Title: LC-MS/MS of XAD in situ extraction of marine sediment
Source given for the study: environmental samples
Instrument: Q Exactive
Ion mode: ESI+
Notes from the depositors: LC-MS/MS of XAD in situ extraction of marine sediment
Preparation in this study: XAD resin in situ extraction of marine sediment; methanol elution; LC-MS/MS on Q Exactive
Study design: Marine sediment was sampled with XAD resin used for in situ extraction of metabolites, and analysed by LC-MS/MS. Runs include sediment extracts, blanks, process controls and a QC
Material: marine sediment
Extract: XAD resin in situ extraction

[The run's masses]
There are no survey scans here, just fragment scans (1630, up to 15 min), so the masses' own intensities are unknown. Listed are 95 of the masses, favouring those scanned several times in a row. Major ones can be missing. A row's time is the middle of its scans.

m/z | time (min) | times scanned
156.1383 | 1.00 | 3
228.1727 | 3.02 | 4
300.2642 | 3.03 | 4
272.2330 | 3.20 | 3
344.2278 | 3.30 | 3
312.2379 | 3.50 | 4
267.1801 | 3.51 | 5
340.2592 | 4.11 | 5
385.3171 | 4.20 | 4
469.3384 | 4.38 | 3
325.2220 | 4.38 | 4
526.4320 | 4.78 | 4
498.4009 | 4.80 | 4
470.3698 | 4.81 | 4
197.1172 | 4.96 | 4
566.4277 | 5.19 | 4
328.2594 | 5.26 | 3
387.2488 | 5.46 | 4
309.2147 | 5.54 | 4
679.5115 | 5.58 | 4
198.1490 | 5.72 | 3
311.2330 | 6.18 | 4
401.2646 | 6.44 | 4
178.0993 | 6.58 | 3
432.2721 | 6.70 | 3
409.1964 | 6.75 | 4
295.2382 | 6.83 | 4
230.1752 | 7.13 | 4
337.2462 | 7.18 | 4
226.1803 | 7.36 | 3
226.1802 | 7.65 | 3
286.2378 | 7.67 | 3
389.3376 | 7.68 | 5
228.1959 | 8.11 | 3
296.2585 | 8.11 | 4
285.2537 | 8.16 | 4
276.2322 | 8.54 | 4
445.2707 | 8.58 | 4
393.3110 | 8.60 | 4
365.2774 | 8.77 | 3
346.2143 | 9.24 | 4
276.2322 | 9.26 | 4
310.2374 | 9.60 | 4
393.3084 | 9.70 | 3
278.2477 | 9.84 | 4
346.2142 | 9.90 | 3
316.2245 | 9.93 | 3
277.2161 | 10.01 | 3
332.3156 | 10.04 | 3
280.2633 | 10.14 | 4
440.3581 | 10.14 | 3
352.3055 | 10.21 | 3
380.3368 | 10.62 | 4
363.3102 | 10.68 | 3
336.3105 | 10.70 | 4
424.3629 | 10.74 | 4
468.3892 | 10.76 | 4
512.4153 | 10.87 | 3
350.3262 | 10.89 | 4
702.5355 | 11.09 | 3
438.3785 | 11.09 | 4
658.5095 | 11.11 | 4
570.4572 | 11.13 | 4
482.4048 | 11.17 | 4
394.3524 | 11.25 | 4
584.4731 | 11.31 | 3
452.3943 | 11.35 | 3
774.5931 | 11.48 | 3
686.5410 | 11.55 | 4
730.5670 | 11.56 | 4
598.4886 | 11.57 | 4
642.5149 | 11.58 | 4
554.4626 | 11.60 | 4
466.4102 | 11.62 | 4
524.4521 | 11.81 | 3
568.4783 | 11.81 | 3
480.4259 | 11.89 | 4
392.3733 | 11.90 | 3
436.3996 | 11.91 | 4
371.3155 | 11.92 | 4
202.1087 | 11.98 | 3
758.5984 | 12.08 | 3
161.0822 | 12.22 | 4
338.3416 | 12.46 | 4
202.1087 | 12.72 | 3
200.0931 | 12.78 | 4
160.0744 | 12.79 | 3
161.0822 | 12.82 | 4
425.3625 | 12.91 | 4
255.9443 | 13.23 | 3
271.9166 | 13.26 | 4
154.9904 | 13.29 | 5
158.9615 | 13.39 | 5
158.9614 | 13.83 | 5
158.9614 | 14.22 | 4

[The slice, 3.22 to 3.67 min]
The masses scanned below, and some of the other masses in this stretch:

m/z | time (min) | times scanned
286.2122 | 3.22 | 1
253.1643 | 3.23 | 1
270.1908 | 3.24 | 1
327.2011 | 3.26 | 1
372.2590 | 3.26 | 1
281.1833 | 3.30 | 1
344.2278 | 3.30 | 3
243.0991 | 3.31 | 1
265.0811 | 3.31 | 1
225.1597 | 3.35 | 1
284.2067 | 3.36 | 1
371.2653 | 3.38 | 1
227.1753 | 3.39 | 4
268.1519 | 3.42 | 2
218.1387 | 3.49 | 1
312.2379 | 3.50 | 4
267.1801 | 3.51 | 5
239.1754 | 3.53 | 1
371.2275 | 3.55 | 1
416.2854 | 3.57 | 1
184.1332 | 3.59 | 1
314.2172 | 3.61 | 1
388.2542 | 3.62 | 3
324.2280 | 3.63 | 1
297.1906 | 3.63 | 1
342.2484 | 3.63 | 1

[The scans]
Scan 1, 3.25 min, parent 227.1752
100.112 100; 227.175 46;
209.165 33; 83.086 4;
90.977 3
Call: Ion formula C12H23N2O2+; adduct and structure open. Confidence 1.00.

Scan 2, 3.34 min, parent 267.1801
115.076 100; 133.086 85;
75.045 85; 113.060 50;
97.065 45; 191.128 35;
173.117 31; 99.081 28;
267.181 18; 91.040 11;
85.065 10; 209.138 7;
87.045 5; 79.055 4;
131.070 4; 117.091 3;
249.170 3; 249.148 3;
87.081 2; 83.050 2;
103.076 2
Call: Ion formula C12H27O6+; adduct and structure open. Confidence 1.00.

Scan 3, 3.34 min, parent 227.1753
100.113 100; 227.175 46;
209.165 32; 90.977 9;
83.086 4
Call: Fragments: 209.165 C12H21N2O+, 100.113 C6H14N+. Ion formula C12H23N2O2+; adduct and structure open. Confidence 1.00.

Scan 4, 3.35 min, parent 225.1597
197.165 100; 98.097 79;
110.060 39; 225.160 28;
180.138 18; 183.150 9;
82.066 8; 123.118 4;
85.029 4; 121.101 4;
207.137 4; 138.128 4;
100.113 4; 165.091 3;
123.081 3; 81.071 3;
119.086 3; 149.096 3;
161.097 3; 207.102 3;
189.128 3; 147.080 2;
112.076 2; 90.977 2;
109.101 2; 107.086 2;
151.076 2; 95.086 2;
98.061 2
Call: Assigned product ions: 197.165 C11H21N2O+, 183.150 C10H19N2O+, 180.138 C11H18NO+, 110.060 C6H8NO+, 98.097 C6H12N+, 82.066 C5H8N+. Ion formula C12H21N2O2+; adduct and structure open. Confidence 0.99.

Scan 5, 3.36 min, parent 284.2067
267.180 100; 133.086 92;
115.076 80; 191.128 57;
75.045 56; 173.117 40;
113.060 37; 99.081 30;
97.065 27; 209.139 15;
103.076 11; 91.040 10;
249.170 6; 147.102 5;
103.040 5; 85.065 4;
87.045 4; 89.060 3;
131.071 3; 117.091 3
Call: Assigned ions: 267.180 C12H27O6+, 133.086 C6H13O3+. C12H30NO6+; most likely C12H26O6 as [M+NH4]+. No structure assigned. Confidence 0.99.
Possible structures for C12H26O6 [M+NH4]+ (probability): 3-[2,3-bis(3-hydroxypropoxy)propoxy]propan-1-ol, OCCCOCC(COCCCO)OCCCO 0.23; 1-[2,3-bis(2-hydroxypropoxy)propoxy]propan-2-ol, CC(O)COCC(COCC(C)O)OCC(C)O 0.10; not listed 0.67

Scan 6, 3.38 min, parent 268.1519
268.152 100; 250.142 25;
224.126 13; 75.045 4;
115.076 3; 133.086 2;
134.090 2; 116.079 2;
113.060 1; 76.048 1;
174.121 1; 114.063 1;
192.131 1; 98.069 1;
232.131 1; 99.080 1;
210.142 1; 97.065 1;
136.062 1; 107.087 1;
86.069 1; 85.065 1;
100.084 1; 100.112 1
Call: Precursor loses H2O to 250.142. Fragment formulas: 250.142 C12H21NNaO3+, 224.126 C10H19NNaO3+, 75.045 C3H7O2+. C12H23NNaO4+; most likely C12H23NO4 as [M+Na]+. No structure assigned. Confidence 0.81.

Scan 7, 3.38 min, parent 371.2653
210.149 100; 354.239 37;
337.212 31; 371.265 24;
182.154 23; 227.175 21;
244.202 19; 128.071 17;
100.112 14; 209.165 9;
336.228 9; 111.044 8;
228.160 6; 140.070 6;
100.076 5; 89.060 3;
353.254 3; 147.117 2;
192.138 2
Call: Precursor loses NH3 to 354.239. Likely N'-[6-[(6-amino-6-oxohexanoyl)amino]hexyl]hexanediamide, NC(=O)CCCCC(=O)NCCCCCCNC(=O)CCCCC(N)=O (C18H34N4O4, [M+H]+). Confidence 0.76.
Possible structures for C18H34N4O4 [M+H]+ (probability): N'-[6-[(6-amino-6-oxohexanoyl)amino]hexyl]hexanediamide, NC(=O)CCCCC(=O)NCCCCCCNC(=O)CCCCC(N)=O 0.76; not listed 0.24

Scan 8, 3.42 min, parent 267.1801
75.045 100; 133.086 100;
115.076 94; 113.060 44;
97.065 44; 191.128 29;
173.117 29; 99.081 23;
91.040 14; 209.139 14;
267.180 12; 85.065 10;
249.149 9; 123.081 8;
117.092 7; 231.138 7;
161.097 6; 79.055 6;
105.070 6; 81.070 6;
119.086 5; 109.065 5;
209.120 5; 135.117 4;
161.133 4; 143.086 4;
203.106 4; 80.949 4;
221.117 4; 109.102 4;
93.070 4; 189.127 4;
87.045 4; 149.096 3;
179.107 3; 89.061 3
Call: Assigned ions: 133.086 C6H13O3+, 115.076 C6H11O2+, 75.045 C3H7O2+. C12H27O6+; most likely C12H26O6 as [M+H]+. No structure assigned. Confidence 0.97.
Possible structures for C12H26O6 [M+H]+ (probability): 1-[2,3-bis(2-hydroxypropoxy)propoxy]propan-2-ol, CC(O)COCC(COCC(C)O)OCC(C)O 0.17; CC(O)COCC(O)COCC(C)OCC(C)O (in silico) 0.07; 3-[2,3-bis(3-hydroxypropoxy)propoxy]propan-1-ol, OCCCOCC(COCCCO)OCCCO 0.04; 2-[2,3-bis(2-hydroxypropoxy)propoxy]propan-1-ol, CC(O)COCC(COC(C)CO)OCC(C)O 0.04; not listed 0.68

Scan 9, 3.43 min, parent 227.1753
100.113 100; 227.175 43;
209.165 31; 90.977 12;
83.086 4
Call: Ion formula C12H23N2O2+; adduct and structure open. Confidence 1.00.

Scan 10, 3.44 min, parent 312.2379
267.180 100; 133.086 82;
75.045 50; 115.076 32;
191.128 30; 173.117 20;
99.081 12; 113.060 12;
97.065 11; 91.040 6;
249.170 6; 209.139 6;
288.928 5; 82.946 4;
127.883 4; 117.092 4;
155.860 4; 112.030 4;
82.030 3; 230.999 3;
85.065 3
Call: Precursor loses C2H7N to 267.180. Fragment formulas: 267.180 C12H27O6+, 133.086 C6H13O3+. C14H34NO6+; most likely C14H30O6 as [M+NH4]+. No structure assigned. Confidence 0.79.

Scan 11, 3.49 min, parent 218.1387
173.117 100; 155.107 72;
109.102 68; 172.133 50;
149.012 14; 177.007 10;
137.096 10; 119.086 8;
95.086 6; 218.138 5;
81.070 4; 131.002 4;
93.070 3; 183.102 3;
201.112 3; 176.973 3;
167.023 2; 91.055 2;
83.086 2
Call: Ion formula C10H20NO4+; adduct and structure open. Confidence 1.00.

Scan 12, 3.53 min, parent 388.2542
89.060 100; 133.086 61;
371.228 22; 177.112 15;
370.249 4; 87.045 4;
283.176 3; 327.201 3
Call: Assigned ions: 371.228 C16H35O9+, 177.112 C8H17O4+, 133.086 C6H13O3+, 89.060 C4H9O2+. [M+NH4]+ of C16H34O9: Octaethylene glycol, OCCOCCOCCOCCOCCOCCOCCOCCO, or an isomer much like it. Confidence 0.93. Class: Organooxygen compounds.
Possible structures for C16H34O9 [M+NH4]+ (probability): Octaethylene glycol, OCCOCCOCCOCCOCCOCCOCCOCCO 0.45; not listed 0.55

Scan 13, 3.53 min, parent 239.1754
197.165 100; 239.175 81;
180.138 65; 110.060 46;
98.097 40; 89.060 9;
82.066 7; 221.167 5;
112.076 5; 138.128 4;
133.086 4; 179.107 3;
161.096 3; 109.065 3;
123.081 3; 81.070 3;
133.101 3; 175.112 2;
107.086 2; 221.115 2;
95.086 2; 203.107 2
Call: Tentative composition C13H23N2O2+. Confidence 0.56.

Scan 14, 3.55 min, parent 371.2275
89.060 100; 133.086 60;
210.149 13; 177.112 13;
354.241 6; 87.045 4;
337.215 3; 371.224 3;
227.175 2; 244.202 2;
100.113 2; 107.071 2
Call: Appears at about the same time as scan 12, and together they fit one molecule, C16H34O9, as [M+NH4]+ there and [M+H]+ here. C16H34O9, seen as [M+H]+; assigned to Octaethylene glycol, OCCOCCOCCOCCOCCOCCOCCOCCO. Confidence 0.91.
Possible structures for C16H34O9 [M+H]+ (probability): Octaethylene glycol, OCCOCCOCCOCCOCCOCCOCCOCCO 0.91; not listed 0.09

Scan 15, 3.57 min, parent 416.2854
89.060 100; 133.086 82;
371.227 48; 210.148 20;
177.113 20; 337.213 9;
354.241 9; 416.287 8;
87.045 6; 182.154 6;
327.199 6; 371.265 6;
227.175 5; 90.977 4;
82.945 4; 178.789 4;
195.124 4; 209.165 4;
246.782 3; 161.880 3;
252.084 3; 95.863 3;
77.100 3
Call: Tentative composition C18H42NO9+. Confidence 0.84.

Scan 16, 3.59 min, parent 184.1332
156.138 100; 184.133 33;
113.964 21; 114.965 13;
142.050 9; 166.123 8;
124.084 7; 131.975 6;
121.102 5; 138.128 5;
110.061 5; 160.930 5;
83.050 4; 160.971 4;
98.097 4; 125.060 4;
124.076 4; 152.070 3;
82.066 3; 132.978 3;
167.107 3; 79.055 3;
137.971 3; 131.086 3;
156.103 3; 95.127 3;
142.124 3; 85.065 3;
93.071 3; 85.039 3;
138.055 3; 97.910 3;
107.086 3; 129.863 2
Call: Precursor loses CO to 156.138. Fragment formulas: 166.123 C10H16NO+, 156.138 C9H18NO+. C10H18NO2+; most likely C10H17NO2 as [M+H]+. No structure assigned. Confidence 0.89.
Possible structures for C10H17NO2 [M+H]+ (probability): Methyprylon, CCC1(CC)C(=O)NCC(C)C1=O 0.07; 3-butan-2-yl-3-methylpiperidine-2,5-dione, CCC(C)C1(C)CC(=O)CNC1=O 0.03; not listed 0.90

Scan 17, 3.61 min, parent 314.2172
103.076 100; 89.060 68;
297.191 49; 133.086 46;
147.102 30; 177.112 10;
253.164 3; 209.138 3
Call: Precursor loses NH3 to 297.191. Peaks explained: 297.191 C13H29O7+, 147.102 C7H15O3+, 133.086 C6H13O3+, 103.076 C5H11O2+, 89.060 C4H9O2+. Likely hexaethylene glycol monomethyl ether, COCCOCCOCCOCCOCCOCCO (C13H28O7, [M+NH4]+). Confidence 0.80.
Possible structures for C13H28O7 [M+NH4]+ (probability): hexaethylene glycol monomethyl ether, COCCOCCOCCOCCOCCOCCO 0.80; not listed 0.20

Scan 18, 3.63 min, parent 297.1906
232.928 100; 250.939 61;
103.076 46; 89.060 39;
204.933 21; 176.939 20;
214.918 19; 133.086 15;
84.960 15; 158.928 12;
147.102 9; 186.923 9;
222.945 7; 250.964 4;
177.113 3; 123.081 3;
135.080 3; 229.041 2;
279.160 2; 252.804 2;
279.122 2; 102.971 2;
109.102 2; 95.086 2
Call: Elutes with scan 17, and together they fit one molecule, C13H28O7, as [M+NH4]+ there and [M+H]+ here. So this ion is probably C13H29O7+.

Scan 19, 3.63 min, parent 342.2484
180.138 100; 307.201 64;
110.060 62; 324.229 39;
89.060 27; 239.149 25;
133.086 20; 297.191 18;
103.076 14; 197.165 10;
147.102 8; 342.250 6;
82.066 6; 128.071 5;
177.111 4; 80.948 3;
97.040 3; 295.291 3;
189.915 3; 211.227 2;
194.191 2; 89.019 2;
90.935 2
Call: Precursor loses C2H7N to 297.191. By mass alone: 133.086 C6H13O3+, 110.060 C6H8NO+, 103.076 C5H11O2+, 89.060 C4H9O2+, 82.066 C5H8N+.

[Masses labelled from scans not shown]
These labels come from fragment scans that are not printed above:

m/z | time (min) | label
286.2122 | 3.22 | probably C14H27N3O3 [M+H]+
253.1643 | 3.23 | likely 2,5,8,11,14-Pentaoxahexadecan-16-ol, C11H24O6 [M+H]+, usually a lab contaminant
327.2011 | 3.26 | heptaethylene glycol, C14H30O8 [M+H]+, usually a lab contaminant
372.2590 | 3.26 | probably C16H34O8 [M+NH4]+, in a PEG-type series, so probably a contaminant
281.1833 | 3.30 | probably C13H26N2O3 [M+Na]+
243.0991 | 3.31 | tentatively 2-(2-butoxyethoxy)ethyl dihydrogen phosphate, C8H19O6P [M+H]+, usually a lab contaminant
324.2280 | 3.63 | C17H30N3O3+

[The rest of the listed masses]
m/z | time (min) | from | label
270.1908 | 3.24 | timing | probably [M+NH4]+ of the molecule that gives 253.1643 (likely 2,5,8,11,14-Pentaoxahexadecan-16-ol), usually a lab contaminant
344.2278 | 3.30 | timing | probably [M+NH4]+ of the molecule that gives 327.2011 (heptaethylene glycol), usually a lab contaminant
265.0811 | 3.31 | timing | probably [M+Na]+ of the molecule that gives 243.0991 (tentatively 2-(2-butoxyethoxy)ethyl dihydrogen phosphate), usually a lab contaminant
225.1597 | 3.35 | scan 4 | C12H21N2O2+
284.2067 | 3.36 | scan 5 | probably C12H26O6 [M+NH4]+, in a PEG-type series, so probably a contaminant
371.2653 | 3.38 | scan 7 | likely N'-[6-[(6-amino-6-oxohexanoyl)amino]hexyl]hexanediamide, C18H34N4O4 [M+H]+, usually a lab contaminant
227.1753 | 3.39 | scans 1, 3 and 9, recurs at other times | C12H23N2O2+ (perhaps background, or a peak's tail)
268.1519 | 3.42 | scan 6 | probably C12H23NO4 [M+Na]+
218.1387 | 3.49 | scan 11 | C10H20NO4+
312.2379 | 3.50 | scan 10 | probably C14H30O6 [M+NH4]+
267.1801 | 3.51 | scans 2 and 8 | probably C12H26O6 [M+H]+
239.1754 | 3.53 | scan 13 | tentatively C13H23N2O2+
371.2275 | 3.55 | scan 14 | Octaethylene glycol, C16H34O9 [M+H]+, usually a lab contaminant
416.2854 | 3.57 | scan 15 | tentatively C18H42NO9+, in a PEG-type series, so probably a contaminant
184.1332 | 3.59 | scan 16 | probably C10H17NO2 [M+H]+
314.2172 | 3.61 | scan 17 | likely hexaethylene glycol monomethyl ether, C13H28O7 [M+NH4]+, usually a lab contaminant
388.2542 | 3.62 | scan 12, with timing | probably [M+NH4]+ of the molecule that gives 371.2275 (Octaethylene glycol), usually a lab contaminant
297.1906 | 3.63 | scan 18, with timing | probably [M+H]+ of the molecule that gives 314.2172 (likely hexaethylene glycol monomethyl ether), usually a lab contaminant
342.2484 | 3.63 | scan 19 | not assigned

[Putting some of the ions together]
- At 3.23 min, 2 masses probably come from one molecule, likely 2,5,8,11,14-Pentaoxahexadecan-16-ol (C11H24O6), usually a lab contaminant: 253.1643 [M+H]+ and 270.1908 [M+NH4]+.
- At 3.26 min, 2 masses probably come from one molecule, heptaethylene glycol (C14H30O8), usually a lab contaminant: 327.2011 [M+H]+ and 344.2278 [M+NH4]+.
- At 3.31 min, 2 masses probably come from one molecule, tentatively 2-(2-butoxyethoxy)ethyl dihydrogen phosphate (C8H19O6P), usually a lab contaminant: 243.0991 [M+H]+ and 265.0811 [M+Na]+.
- At 3.55 min, 2 masses probably come from one molecule, Octaethylene glycol (C16H34O9), usually a lab contaminant: 371.2275 [M+H]+ and 388.2542 [M+NH4]+.
- At 3.61 min, 2 masses probably come from one molecule, likely hexaethylene glycol monomethyl ether (C13H28O7), usually a lab contaminant: 314.2172 [M+NH4]+ and 297.1906 [M+H]+.